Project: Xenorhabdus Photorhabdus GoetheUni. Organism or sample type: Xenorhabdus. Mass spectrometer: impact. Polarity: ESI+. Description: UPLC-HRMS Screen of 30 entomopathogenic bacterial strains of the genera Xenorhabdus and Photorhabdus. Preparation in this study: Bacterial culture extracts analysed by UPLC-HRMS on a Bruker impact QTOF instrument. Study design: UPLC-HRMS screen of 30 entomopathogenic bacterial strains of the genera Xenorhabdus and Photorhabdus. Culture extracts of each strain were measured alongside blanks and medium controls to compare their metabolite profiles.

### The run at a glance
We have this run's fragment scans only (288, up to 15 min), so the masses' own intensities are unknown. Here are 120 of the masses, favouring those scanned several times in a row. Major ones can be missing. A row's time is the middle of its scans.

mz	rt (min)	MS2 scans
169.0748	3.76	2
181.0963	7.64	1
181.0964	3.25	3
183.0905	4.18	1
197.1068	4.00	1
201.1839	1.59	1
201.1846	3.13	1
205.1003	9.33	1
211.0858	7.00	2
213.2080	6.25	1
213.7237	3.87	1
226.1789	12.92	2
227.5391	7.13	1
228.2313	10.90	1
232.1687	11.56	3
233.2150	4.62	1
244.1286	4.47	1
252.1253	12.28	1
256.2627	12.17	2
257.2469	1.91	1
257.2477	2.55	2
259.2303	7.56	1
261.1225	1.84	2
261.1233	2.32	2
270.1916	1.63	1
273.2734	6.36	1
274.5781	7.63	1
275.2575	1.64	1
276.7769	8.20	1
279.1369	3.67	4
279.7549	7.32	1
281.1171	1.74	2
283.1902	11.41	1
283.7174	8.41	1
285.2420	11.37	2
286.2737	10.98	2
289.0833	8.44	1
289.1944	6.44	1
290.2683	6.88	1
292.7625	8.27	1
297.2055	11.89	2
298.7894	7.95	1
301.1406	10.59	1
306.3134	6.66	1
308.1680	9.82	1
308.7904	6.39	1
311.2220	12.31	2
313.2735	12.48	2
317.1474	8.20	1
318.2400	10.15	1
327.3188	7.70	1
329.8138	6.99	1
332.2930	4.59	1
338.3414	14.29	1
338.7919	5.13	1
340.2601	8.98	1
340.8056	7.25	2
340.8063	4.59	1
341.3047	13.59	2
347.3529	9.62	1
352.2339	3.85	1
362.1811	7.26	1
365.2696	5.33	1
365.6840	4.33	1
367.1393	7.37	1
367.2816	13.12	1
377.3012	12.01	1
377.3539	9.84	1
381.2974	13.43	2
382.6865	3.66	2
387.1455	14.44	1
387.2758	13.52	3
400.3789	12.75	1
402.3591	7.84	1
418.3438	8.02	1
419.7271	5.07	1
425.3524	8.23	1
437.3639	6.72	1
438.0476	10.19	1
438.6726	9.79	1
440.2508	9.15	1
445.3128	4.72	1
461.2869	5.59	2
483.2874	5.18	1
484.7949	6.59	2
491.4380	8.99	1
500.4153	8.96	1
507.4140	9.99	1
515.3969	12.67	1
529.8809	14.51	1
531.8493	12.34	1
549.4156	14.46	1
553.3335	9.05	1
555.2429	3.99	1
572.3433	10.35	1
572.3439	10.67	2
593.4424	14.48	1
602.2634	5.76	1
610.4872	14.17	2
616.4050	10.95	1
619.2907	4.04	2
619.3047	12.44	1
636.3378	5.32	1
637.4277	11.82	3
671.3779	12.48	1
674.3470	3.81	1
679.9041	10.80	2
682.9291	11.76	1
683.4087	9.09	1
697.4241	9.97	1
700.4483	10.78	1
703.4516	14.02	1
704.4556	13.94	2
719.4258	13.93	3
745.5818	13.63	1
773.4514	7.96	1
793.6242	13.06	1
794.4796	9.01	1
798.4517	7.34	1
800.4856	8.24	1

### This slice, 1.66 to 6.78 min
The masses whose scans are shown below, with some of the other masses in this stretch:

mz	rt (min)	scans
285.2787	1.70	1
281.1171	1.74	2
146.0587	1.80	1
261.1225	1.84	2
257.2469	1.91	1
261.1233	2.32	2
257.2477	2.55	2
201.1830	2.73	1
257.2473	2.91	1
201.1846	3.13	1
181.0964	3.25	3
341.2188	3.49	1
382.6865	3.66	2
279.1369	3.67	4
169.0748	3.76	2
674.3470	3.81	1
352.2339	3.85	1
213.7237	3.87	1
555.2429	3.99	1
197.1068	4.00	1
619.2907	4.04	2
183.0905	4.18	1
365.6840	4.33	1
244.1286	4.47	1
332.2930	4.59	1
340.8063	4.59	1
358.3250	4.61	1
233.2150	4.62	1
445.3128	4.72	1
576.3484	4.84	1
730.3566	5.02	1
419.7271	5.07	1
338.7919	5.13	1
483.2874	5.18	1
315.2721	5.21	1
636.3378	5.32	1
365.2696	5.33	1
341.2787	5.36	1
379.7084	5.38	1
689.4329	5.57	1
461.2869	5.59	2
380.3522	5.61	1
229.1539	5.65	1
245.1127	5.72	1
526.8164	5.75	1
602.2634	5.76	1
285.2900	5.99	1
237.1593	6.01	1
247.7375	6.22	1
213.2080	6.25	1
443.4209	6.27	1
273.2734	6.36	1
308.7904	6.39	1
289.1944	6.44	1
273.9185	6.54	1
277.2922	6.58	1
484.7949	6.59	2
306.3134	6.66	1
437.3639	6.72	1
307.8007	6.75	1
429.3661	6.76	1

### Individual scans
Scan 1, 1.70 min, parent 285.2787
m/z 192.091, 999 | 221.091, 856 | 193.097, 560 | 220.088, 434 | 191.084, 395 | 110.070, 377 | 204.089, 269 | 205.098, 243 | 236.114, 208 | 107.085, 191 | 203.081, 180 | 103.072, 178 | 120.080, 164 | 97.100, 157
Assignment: Low-mass fragments fit 97.100 C7H13+.

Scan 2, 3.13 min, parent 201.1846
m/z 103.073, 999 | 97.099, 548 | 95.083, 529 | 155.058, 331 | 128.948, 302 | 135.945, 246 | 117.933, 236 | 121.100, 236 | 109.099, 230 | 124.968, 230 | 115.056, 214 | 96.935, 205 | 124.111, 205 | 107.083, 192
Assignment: Best ion formula, uncertain: C12H25O2+. Much of the strong signal is not assigned to this ion.

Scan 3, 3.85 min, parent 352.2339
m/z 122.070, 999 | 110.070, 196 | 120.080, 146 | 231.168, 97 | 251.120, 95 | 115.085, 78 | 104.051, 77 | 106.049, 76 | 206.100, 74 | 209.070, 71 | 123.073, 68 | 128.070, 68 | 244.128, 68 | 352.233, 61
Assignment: Low-mass fragments fit 115.085 C5H11N2O+.

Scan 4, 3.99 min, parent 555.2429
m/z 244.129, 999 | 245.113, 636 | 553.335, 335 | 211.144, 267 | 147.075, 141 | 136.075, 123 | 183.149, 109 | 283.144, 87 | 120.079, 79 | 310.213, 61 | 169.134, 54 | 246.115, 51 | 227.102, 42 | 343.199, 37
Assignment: Ion C28H35N4O8+, likely [M+H]+ of C28H34N4O8; structure open. (p = 0.98). Likely class: Polypeptides.
Ranked candidates for C28H34N4O8 [M+H]+:
  NC(Cc1ccccc1)C(=O)NC(Cc1ccc(O)cc1)C(=O)N1CCCC1C(=O)NC(CCC(=O)O)C(=O)O (in silico) 0.21
  other 0.79
Peaks:
  m/z 120.079 C8H10N+
  m/z 136.075 C8H10NO+
  m/z 147.075 C5H11N2O3+
  m/z 183.149 C10H19N2O+

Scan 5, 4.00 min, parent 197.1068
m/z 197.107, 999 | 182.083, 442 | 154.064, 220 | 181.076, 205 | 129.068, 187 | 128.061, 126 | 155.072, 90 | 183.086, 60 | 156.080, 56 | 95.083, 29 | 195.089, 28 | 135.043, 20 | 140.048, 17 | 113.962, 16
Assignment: Ion C13H13N2+, likely [M+H]+ of C13H12N2; structure open. (p = 0.96).
Peaks:
  m/z 129.068 C10H9+ (loss of C3H4N2)
  m/z 154.064 C11H8N+ (loss of C2H5N)
  m/z 156.080 C11H10N+ (loss of C2H3N)
  m/z 181.076 C12H9N2+ (loss of CH4)
  m/z 197.107 C13H13N2+ (precursor)

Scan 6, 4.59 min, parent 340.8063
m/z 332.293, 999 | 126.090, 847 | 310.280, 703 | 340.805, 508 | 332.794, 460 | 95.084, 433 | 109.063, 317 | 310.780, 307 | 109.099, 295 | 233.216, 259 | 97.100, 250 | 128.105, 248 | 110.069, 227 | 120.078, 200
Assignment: Low-mass fragments fit 97.100 C7H13+.

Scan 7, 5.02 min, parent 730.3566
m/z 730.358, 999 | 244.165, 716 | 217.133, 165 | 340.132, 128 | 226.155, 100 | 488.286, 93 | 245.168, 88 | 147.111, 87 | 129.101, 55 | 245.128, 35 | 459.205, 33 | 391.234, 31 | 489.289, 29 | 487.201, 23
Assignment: Ion C35H52N7O8S+, likely [M+H]+ of C35H51N7O8S; structure open. (p = 0.96).
Ranked candidates for C35H51N7O8S [M+H]+:
  CSCCC(NC(=O)C1CCC(=O)N1)C(=O)N1CCCC1C(=O)NC(Cc1ccccc1)C(=O)N1CCCC1C(=O)NC(CCCCN)C(=O)O (in silico) 0.23
  other 0.77
Peaks:
  m/z 129.101 C6H13N2O+
  m/z 147.111 C6H15N2O2+
  m/z 730.358 C35H52N7O8S+ (precursor)

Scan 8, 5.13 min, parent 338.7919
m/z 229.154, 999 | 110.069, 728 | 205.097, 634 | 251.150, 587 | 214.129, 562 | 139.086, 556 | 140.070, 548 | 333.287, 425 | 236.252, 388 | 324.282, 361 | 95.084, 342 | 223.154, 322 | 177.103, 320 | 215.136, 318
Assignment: Unknown.

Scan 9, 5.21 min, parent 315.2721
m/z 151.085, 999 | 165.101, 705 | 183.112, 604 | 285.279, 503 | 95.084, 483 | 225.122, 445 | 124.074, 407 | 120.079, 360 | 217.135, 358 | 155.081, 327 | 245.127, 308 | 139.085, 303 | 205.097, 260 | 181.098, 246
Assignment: Unknown.

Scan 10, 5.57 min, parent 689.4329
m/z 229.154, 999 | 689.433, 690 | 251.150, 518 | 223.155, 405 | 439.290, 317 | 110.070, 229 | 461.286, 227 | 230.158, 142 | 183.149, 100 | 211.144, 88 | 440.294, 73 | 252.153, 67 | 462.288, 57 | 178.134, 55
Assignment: [M+H]+ of C34H56N8O7; a weak lead is CC(C)CC(NC(=O)C1CCCN1C(=O)C(CC(C)C)NC(=O)C1CCCN1C(=O)C(CC(C)C)NC(=O)C(N)Cc1cnc[nH]1)C(=O)O or something close to it. (p = 0.51).
Ranked candidates for C34H56N8O7 [M+H]+:
  CC(C)CC(NC(=O)C1CCCN1C(=O)C(CC(C)C)NC(=O)C1CCCN1C(=O)C(CC(C)C)NC(=O)C(N)Cc1cnc[nH]1)C(=O)O 0.31
  CC(C)CC(N)C(=O)NC(Cc1cnc[nH]1)C(=O)NC(CC(C)C)C(=O)N1CCCC1C(=O)NC(CC(C)C)C(=O)N1CCCC1C(=O)O 0.04
  other 0.65
Peaks:
  m/z 110.070 C5H8N3+
  m/z 183.149 C10H19N2O+
  m/z 689.433 C34H57N8O7+ (precursor)

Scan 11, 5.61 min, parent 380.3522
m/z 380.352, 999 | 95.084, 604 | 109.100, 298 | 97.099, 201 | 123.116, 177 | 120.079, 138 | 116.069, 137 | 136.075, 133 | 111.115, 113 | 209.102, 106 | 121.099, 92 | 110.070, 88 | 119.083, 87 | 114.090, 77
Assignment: Candidate ion formulas, none certain: C24H46NO2+ 0.85. If right, neutral C24H45NO2, [M+H]+. Under C24H46NO2+: fragment formulas: 136.075 C8H10NO+, 123.116 C9H15+, 121.099 C9H13+, 120.079 C8H10N+, 119.083 C9H11+, 116.069 C5H10NO2+, 114.090 C6H12NO+, 111.115 C8H15+, 109.100 C8H13+, 97.099 C7H13+, 95.084 C7H11+.

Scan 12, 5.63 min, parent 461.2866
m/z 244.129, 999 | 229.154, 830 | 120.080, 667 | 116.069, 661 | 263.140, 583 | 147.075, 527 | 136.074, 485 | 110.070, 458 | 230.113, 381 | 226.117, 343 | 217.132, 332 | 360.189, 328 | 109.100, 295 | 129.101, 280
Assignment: Low-mass fragments fit 120.080 C8H10N+, 116.069 C5H10NO2+. Often a marker: 120.080 (phenylalanine immonium); isomers are possible.

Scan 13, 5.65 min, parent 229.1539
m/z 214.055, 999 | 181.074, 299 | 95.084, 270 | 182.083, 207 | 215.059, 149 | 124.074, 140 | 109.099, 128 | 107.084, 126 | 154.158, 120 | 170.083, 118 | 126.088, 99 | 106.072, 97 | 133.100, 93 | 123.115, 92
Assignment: Best ion formula, uncertain: C11H21N2O3+. A better scan would help confirm this. Much of the strong signal is not assigned to this ion.

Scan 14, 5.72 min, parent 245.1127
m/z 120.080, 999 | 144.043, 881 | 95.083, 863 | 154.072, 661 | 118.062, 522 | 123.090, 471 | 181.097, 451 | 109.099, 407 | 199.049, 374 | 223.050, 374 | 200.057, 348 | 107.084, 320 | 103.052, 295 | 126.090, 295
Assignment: Precursor loses CH2O2 + H2O to 181.097. Low-mass fragments fit 120.080 C8H10N+. Often a marker: 120.080 (phenylalanine immonium); isomers are possible.

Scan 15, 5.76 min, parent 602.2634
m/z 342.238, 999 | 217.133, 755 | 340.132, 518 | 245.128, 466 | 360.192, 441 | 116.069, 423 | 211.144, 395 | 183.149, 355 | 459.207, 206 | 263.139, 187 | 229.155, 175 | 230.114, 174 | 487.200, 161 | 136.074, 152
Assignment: Ion C29H40N5O7S+, likely [M+H]+ of C29H39N5O7S; structure open. (p = 0.93). Likely class: Polypeptides. A better scan would help confirm this.
Ranked candidates for C29H39N5O7S [M+H]+:
  CSCCC(NC(=O)C1CCC(=O)N1)C(=O)N1CCCC1C(=O)NC(Cc1ccccc1)C(=O)N1CCCC1C(=O)O (in silico) 0.19
  other 0.81
Peaks:
  m/z 116.069 C5H10NO2+
  m/z 136.074 C8H10NO+
  m/z 183.149 C10H19N2O+
  m/z 211.144 C11H19N2O2+
  m/z 229.155 C16H21O+

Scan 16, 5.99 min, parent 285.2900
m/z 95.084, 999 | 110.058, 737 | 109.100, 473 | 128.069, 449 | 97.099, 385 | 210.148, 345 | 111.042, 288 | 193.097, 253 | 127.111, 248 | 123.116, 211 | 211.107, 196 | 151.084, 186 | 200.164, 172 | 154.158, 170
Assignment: Low-mass fragments fit 154.158 C10H20N+, 97.099 C7H13+. Candidate ion formulas, none certain: C17H37N2O+ 0.13.

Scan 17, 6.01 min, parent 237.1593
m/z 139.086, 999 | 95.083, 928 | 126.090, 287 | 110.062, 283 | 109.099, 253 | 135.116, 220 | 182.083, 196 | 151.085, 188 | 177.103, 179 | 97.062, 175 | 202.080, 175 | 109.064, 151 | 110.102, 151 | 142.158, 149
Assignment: Ion C13H21N2O2+, likely [M+H]+ of C13H20N2O2; structure open. A better scan would help confirm this. (p = 0.88).
Ranked candidates for C13H20N2O2 [M+H]+:
  Pyrrolizixenamide A, CCCCCC(=O)NC1=CC(=O)C2CCCN12 0.13
  CCC(CC)C(=O)N1CCc2c(C)noc2C1 0.04
  Cc1noc2c1CCN(C(=O)CC(C)(C)C)C2 0.04
  other 0.79
Peaks:
  m/z 95.083 C7H11+
  m/z 97.062 C6H9O+
  m/z 109.064 C7H9O+
  m/z 109.099 C8H13+
  m/z 126.090 C7H12NO+
  m/z 135.116 C10H15+
  m/z 139.086 C7H11N2O+ (loss of C6H10O)
  m/z 151.085 C8H11N2O+ (loss of C5H10O)
  m/z 177.103 C10H13N2O+ (loss of C3H8O)

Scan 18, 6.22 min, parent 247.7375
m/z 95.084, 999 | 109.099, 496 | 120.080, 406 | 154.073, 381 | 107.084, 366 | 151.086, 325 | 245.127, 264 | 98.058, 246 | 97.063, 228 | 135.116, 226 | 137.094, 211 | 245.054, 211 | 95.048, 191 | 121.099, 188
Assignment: Not annotated.

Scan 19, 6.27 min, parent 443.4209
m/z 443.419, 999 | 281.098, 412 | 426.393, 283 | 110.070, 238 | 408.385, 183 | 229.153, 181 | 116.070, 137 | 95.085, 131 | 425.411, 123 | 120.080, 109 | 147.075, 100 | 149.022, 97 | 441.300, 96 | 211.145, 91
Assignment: Precursor loses NH3 to 426.393, H2O to 425.411, H2O + NH3 to 408.385. Low-mass fragments fit 116.070 C5H10NO2+.

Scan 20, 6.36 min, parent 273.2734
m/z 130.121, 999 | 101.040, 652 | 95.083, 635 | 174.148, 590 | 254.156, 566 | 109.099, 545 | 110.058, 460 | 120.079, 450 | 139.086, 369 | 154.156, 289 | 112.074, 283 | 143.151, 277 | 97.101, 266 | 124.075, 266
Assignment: Unassigned.

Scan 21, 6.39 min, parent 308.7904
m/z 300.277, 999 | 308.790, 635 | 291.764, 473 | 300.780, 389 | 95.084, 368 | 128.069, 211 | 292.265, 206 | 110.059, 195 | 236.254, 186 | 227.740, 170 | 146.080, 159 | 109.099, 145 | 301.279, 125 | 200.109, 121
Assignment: Precursor loses NH3 to 291.764.

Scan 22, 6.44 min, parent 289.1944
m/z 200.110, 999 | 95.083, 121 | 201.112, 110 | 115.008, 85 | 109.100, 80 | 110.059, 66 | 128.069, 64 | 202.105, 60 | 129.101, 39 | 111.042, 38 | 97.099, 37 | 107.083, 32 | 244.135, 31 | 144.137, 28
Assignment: Candidate ion formulas, none certain: C14H29N2O2S+ 0.13.

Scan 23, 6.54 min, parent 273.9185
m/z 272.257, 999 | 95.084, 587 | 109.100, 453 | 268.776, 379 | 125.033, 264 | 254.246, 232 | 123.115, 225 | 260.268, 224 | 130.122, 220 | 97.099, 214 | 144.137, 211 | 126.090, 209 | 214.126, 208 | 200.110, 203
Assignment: No annotation.

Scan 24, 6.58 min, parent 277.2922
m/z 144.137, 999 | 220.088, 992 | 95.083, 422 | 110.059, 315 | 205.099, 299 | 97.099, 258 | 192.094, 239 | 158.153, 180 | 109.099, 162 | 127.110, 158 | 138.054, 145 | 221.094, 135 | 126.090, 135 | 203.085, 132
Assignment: Unknown.

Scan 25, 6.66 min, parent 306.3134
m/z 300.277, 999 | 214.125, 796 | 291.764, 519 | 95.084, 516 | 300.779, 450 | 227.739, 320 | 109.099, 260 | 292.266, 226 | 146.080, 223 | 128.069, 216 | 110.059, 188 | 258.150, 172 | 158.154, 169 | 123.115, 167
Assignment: Unassigned.

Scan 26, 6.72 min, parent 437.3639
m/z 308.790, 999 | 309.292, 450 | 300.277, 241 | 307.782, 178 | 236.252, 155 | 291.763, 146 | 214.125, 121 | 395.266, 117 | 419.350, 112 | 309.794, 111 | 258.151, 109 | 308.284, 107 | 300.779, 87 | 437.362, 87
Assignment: Precursor loses H2O to 419.350.

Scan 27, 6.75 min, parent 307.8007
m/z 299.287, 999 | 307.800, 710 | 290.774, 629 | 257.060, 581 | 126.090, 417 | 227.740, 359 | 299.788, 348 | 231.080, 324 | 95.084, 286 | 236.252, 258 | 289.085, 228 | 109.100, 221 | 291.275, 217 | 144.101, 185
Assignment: Precursor loses NH3 to 290.774.

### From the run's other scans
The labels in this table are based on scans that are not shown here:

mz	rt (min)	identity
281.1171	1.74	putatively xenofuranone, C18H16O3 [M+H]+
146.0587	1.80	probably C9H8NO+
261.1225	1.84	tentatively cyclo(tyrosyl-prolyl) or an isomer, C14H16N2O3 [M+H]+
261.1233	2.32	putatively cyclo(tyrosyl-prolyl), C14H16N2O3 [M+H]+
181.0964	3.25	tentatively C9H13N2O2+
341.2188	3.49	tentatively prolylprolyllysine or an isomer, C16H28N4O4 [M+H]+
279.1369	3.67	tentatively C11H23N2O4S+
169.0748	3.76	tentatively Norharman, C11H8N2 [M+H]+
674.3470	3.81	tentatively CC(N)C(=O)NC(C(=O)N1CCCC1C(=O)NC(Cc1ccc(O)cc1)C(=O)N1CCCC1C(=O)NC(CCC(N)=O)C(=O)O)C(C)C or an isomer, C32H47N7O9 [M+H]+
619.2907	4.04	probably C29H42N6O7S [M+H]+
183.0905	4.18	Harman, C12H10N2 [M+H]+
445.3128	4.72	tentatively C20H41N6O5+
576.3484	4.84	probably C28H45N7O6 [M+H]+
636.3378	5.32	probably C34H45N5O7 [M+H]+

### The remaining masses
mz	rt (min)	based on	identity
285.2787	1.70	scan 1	unlabelled
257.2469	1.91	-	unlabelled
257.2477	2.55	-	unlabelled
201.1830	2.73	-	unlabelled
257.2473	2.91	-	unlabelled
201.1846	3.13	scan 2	tentatively C12H25O2+ (the spectrum may be mixed)
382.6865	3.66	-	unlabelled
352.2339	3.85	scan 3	unlabelled
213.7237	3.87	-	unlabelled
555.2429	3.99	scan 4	probably C28H34N4O8 [M+H]+
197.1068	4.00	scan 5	probably C13H12N2 [M+H]+
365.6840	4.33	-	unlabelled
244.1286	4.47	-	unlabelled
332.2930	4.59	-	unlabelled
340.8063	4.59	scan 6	unlabelled
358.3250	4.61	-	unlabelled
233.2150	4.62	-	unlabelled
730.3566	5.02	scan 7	probably C35H51N7O8S [M+H]+
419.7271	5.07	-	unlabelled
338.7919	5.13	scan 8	unlabelled
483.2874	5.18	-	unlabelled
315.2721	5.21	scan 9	unlabelled
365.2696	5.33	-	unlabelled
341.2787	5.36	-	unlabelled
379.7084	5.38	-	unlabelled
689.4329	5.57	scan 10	tentatively CC(C)CC(NC(=O)C1CCCN1C(=O)C(CC(C)C)NC(=O)C1CCCN1C(=O)C(CC(C)C)NC(=O)C(N)Cc1cnc[nH]1)C(=O)O or an isomer, C34H56N8O7 [M+H]+
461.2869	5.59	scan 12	unlabelled
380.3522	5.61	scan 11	unlabelled
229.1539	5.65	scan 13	tentatively C11H21N2O3+ (the spectrum may be mixed)
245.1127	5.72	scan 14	unlabelled
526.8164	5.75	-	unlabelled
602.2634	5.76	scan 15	probably C29H39N5O7S [M+H]+
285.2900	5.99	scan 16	unlabelled
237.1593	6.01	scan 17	probably C13H20N2O2 [M+H]+
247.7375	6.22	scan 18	unlabelled
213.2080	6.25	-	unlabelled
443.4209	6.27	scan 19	unlabelled
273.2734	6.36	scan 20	unlabelled
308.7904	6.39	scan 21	unlabelled
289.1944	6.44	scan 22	unlabelled
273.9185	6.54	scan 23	unlabelled
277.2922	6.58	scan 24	unlabelled
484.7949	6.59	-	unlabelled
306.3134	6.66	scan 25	unlabelled
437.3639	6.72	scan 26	unlabelled
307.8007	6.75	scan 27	unlabelled
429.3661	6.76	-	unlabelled